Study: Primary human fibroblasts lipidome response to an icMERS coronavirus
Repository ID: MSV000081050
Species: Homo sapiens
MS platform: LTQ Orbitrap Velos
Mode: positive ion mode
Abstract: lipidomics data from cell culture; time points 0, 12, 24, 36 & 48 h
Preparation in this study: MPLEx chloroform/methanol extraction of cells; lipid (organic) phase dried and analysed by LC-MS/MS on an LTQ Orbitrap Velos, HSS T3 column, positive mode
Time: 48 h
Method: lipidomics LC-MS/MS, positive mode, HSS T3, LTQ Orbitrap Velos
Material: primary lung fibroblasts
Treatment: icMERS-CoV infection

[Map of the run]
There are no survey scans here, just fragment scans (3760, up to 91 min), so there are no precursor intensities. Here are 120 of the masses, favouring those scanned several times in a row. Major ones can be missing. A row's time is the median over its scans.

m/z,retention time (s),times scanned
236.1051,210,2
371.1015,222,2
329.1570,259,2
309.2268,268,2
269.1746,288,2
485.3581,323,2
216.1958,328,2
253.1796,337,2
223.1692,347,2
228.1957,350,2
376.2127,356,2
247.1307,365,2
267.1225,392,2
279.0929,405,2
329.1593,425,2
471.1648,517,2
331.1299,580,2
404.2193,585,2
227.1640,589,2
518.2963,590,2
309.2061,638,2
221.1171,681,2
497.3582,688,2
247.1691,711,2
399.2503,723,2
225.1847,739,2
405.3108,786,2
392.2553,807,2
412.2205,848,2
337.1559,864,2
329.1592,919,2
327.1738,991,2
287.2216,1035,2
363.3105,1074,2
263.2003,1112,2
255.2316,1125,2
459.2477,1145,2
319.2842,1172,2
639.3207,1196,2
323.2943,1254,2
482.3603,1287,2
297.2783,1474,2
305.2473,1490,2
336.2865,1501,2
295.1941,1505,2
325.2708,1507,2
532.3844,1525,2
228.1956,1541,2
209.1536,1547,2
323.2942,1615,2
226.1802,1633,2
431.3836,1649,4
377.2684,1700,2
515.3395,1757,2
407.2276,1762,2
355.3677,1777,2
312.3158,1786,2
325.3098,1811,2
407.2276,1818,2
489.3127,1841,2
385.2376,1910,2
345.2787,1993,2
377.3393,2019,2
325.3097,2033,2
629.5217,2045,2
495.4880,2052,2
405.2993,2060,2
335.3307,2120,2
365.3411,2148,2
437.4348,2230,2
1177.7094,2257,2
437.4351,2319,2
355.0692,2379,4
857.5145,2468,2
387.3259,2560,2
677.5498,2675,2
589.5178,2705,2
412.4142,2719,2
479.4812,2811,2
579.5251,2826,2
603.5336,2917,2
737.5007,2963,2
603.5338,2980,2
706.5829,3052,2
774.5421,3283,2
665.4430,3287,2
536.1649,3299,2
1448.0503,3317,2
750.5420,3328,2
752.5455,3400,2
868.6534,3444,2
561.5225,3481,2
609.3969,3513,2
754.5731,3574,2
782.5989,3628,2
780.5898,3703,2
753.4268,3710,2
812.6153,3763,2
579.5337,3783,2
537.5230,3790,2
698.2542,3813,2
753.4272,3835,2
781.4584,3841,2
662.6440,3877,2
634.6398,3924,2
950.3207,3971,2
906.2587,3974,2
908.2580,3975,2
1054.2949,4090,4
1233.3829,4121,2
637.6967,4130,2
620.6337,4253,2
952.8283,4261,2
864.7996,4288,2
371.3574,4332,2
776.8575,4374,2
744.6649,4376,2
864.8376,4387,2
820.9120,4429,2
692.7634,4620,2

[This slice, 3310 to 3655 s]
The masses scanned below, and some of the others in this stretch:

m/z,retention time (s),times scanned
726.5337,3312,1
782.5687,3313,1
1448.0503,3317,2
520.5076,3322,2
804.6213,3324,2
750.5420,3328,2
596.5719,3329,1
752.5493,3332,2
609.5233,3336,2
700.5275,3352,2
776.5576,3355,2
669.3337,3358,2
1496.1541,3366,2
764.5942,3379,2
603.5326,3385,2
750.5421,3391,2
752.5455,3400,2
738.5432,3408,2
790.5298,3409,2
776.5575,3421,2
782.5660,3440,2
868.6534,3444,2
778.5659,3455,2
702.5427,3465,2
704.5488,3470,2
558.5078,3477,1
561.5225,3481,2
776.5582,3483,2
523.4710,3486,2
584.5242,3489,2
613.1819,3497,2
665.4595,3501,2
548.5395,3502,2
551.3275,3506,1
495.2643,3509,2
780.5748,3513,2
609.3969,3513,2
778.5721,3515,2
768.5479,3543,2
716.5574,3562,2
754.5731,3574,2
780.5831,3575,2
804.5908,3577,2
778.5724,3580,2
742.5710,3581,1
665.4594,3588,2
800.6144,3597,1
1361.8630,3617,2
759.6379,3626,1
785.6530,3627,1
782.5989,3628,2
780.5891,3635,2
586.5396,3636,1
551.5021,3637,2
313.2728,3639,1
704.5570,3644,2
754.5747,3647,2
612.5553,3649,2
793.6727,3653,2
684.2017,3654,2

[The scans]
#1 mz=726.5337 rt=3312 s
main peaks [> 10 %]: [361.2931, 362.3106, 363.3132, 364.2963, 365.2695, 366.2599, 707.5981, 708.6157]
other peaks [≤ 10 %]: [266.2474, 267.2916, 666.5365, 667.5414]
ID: Tentative composition C41H75NO7P+. The selected precursor is its M+2 isotope peak.

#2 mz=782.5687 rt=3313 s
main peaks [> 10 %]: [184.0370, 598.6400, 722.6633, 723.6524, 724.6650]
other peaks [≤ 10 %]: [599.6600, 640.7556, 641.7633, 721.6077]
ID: C44H81NO8P+; most likely C44H80NO8P as [M+H]+. No structure assigned. Some main peaks are unassigned, so the spectrum may be mixed.

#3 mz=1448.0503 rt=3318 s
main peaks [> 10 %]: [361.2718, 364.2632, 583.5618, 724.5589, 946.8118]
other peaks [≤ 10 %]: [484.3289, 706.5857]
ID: Ion formula C82H149N2O14P2+; adduct and structure open. This ion alone may not settle the call. Some main peaks are unassigned, so the spectrum may be mixed.

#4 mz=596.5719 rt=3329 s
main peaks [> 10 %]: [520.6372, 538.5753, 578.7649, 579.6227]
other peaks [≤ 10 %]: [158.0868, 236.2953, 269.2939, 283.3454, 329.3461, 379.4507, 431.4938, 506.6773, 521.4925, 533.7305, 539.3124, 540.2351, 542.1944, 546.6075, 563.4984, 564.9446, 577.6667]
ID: Reads as inorganic or metal-containing ion.

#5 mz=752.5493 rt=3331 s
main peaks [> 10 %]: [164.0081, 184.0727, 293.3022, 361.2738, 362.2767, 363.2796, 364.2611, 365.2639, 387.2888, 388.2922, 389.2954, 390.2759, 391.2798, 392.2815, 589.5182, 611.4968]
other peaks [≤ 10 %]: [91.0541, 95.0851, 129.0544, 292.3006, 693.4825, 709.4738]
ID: Tentative composition C43H77NO7P+. Class: Glycerophospholipids. The selected precursor is its M+2 isotope peak.

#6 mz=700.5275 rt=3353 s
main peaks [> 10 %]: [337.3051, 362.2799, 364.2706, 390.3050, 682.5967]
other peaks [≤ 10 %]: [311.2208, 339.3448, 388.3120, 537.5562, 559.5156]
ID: Ion formula C39H75NO7P+; adduct and structure open. This scan alone may not settle the call.

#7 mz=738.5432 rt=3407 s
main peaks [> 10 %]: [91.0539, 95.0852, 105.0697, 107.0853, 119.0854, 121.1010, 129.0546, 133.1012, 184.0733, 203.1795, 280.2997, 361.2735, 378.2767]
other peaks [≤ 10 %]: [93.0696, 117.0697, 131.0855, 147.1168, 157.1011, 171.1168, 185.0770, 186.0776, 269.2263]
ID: Ion formula C42H77NO7P+; adduct and structure open. Class: Glycerophospholipids.
Peaks:
- m/z 91.0539 C7H7+
- m/z 93.0696 C7H9+
- m/z 95.0852 C7H11+
- m/z 105.0697 C8H9+
- m/z 107.0853 C8H11+
- m/z 117.0697 C9H9+
- m/z 119.0854 C9H11+
- m/z 121.1010 C9H13+
- m/z 129.0546 C6H9O3+
- m/z 131.0855 C10H11+
- m/z 133.1012 C10H13+
- m/z 147.1168 C11H15+
- m/z 157.1011 C12H13+
- m/z 171.1168 C13H15+
- m/z 184.0733 C5H15NO4P+
- m/z 203.1795 C15H23+
- m/z 269.2263 C20H29+
- m/z 280.2997 C19H38N+
- m/z 361.2735 C23H37O3+
- m/z 378.2767 C19H41NO4P+

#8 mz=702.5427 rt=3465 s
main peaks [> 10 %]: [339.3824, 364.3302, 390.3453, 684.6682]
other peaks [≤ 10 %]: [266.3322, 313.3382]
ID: Ion formula C39H77NO7P+; adduct and structure open. This scan alone may not settle the call.

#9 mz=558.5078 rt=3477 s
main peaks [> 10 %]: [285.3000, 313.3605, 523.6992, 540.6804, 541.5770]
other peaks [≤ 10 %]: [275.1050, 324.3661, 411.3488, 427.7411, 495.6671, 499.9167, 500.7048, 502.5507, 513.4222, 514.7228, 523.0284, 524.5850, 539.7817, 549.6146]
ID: Reads as inorganic or metal-containing ion.

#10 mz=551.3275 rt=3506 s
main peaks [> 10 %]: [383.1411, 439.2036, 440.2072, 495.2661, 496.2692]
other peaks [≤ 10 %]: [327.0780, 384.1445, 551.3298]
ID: C34H48O4P+; most likely C34H47O4P as [M+H]+. No structure assigned.
Peaks:
- m/z 383.1411 C22H24O4P+
- m/z 439.2036 C26H32O4P+
- m/z 495.2661 C30H40O4P+ (C4H8 lost)
- m/z 551.3298 precursor
Chance of each structure for C34H47O4P [M+H]+:
- bis(2,4-ditert-butylphenyl) phenyl phosphate, CC(C)(C)c1ccc(OP(=O)(Oc2ccccc2)Oc2ccc(C(C)(C)C)cc2C(C)(C)C)c(C(C)(C)C)c1: 19%
- CC(C)(C)c1ccc(OP(=O)(Oc2ccc(C(C)(C)C)cc2)Oc2ccc(C(C)(C)C)cc2C(C)(C)C)cc1 (in silico): 3%
- not listed: 78%

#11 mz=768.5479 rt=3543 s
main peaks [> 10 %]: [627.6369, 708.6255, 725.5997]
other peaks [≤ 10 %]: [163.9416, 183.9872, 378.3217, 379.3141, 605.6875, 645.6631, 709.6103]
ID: Ion formula C41H80NNaO8P+; adduct and structure open. This scan alone may not settle the call. Some main peaks are unassigned, so the spectrum may be mixed.

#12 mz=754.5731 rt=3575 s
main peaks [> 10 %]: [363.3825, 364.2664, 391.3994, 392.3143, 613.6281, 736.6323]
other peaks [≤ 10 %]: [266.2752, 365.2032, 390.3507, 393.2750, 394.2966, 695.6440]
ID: Tentative composition C43H81NO7P+.

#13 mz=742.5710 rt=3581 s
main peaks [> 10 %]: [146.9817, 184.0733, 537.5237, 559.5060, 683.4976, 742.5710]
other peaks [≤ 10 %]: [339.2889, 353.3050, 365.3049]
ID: Tentative composition C40H82NNaO7P+. Class: Glycerophospholipids.
Peaks:
- m/z 146.9817 C2H5NaO4P+
- m/z 339.2889 C21H39O3+
- m/z 353.3050 C22H41O3+
- m/z 537.5237 C35H69O3+
- m/z 683.4976 C37H73NaO7P+ (C3H9N lost)
- m/z 742.5710 precursor

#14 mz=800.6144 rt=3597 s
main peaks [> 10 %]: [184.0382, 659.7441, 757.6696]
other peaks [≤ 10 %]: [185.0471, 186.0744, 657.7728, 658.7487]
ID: C45H87NO8P+; most likely C45H86NO8P as [M+H]+. No structure assigned. Class: Glycerophospholipids.
Peaks:
- m/z 184.0382 C11H6NO2+

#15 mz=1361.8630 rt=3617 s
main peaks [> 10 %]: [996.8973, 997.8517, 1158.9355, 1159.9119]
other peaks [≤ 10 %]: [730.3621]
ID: Tentatively CCCCCCCCCCCCCC=CC(O)C(COC1OC(CO)C(OC2OC(CO)C(OC3OC(CO)C(O)C(O)C3NC(C)=O)C(OC3OC(CO)C(O)C(O)C3O)C2O)C(O)C1O)NC(=O)CCCCCCCCCCCCCCCCCCCCCCC or a related isomer (C68H126N2O23, [M+Na]+). This scan alone may not settle the call.

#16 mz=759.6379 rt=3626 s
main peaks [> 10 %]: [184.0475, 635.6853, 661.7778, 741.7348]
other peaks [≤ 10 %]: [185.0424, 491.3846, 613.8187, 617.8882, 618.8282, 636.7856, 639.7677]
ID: Tentative composition C43H88N2O6P+.

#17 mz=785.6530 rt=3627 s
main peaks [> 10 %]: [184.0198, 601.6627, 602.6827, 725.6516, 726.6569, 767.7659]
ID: Tentative composition C45H90N2O6P+.

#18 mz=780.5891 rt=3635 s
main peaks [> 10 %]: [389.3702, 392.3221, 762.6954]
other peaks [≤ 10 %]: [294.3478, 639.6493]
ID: Tentative composition C45H83NO7P+.

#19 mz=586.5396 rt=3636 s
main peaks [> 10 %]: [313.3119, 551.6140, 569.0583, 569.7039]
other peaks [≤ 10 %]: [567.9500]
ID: Tentative composition C35H72NO5+. Some main peaks are unassigned, so the spectrum may be mixed.

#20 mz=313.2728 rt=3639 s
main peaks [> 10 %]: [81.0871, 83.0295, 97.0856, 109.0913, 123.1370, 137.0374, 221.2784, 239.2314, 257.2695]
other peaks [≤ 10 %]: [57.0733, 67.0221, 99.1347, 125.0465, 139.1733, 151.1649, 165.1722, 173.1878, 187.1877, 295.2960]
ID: Ion formula C19H37O3+; adduct and structure open. This scan alone may not settle the call. Some main peaks are unassigned, so the spectrum may be mixed.

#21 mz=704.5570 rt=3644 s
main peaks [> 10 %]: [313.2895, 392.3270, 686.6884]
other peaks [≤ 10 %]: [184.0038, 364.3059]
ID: [M+H]+ of PE O-34:1, C39H78NO7P. This scan alone may not settle the call.
Peaks:
- m/z 313.2895 C23H37+
- m/z 392.3270 C21H47NO3P+

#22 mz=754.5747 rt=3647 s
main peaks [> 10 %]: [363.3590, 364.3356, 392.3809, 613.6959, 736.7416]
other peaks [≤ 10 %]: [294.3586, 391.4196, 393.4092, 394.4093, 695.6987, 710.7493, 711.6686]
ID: Ion formula C43H81NO7P+; adduct and structure open. This scan alone may not settle the call. Some main peaks are unassigned, so the spectrum may be mixed.

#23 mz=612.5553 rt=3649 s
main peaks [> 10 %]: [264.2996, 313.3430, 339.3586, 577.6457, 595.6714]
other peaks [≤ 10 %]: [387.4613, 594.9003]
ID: Tentative composition C37H74NO5+. Some main peaks are unassigned, so the spectrum may be mixed.

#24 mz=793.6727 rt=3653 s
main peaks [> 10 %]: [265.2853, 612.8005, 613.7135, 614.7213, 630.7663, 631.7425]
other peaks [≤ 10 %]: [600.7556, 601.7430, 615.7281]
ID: Tentative composition C48H90NO7+. The selected precursor is its M+1 isotope peak.

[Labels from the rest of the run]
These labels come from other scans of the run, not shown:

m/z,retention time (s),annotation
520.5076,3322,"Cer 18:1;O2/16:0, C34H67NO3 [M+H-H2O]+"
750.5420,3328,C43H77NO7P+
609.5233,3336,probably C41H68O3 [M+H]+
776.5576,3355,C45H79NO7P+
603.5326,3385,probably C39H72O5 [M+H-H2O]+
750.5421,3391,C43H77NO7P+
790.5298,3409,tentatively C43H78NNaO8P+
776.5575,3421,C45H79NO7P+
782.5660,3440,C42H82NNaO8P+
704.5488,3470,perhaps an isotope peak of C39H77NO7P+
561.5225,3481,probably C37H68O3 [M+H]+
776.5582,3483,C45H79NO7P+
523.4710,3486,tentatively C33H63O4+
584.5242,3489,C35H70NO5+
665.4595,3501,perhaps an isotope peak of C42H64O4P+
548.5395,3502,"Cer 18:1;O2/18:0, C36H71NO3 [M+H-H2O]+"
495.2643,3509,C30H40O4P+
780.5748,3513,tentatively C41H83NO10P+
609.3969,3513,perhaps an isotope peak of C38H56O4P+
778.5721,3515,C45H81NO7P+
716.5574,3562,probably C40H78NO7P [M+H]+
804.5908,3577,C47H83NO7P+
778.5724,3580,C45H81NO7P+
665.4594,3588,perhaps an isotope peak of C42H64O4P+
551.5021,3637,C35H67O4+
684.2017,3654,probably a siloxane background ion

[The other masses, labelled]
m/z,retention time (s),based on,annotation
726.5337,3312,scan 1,perhaps an isotope peak of C41H75NO7P+
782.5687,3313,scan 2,probably C44H80NO8P [M+H]+ (the spectrum may be mixed)
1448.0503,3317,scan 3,probably C82H149N2O14P2+ (the spectrum may be mixed)
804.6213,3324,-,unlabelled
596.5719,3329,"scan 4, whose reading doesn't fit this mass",unlabelled
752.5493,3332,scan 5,perhaps an isotope peak of C43H77NO7P+
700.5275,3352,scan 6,probably C39H75NO7P+
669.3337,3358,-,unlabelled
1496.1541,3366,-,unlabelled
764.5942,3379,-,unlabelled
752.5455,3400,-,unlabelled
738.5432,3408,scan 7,C42H77NO7P+
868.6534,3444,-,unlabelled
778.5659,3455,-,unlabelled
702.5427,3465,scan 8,probably C39H77NO7P+
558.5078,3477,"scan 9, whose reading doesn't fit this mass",unlabelled
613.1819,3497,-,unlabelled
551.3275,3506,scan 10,probably C34H47O4P [M+H]+
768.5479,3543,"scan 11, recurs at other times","probably C41H80NNaO8P+ (the spectrum may be mixed) (perhaps background, or a peak's tail)"
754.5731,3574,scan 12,tentatively C43H81NO7P+
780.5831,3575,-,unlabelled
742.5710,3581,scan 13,tentatively C40H82NNaO7P+
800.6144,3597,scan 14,probably C45H86NO8P [M+H]+
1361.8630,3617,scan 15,"tentatively CCCCCCCCCCCCCC=CC(O)C(COC1OC(CO)C(OC2OC(CO)C(OC3OC(CO)C(O)C(O)C3NC(C)=O)C(OC3OC(CO)C(O)C(O)C3O)C2O)C(O)C1O)NC(=O)CCCCCCCCCCCCCCCCCCCCCCC or an isomer, C68H126N2O23 [M+Na]+"
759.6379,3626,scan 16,tentatively C43H88N2O6P+
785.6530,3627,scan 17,tentatively C45H90N2O6P+
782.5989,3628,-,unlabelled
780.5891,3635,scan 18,tentatively C45H83NO7P+
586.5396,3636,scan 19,tentatively C35H72NO5+ (the spectrum may be mixed)
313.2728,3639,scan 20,probably C19H37O3+ (the spectrum may be mixed)
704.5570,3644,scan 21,"likely PE O-34:1, C39H78NO7P [M+H]+"
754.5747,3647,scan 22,probably C43H81NO7P+ (the spectrum may be mixed)
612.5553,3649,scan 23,tentatively C37H74NO5+ (the spectrum may be mixed)
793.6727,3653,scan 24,perhaps an isotope peak of C48H90NO7+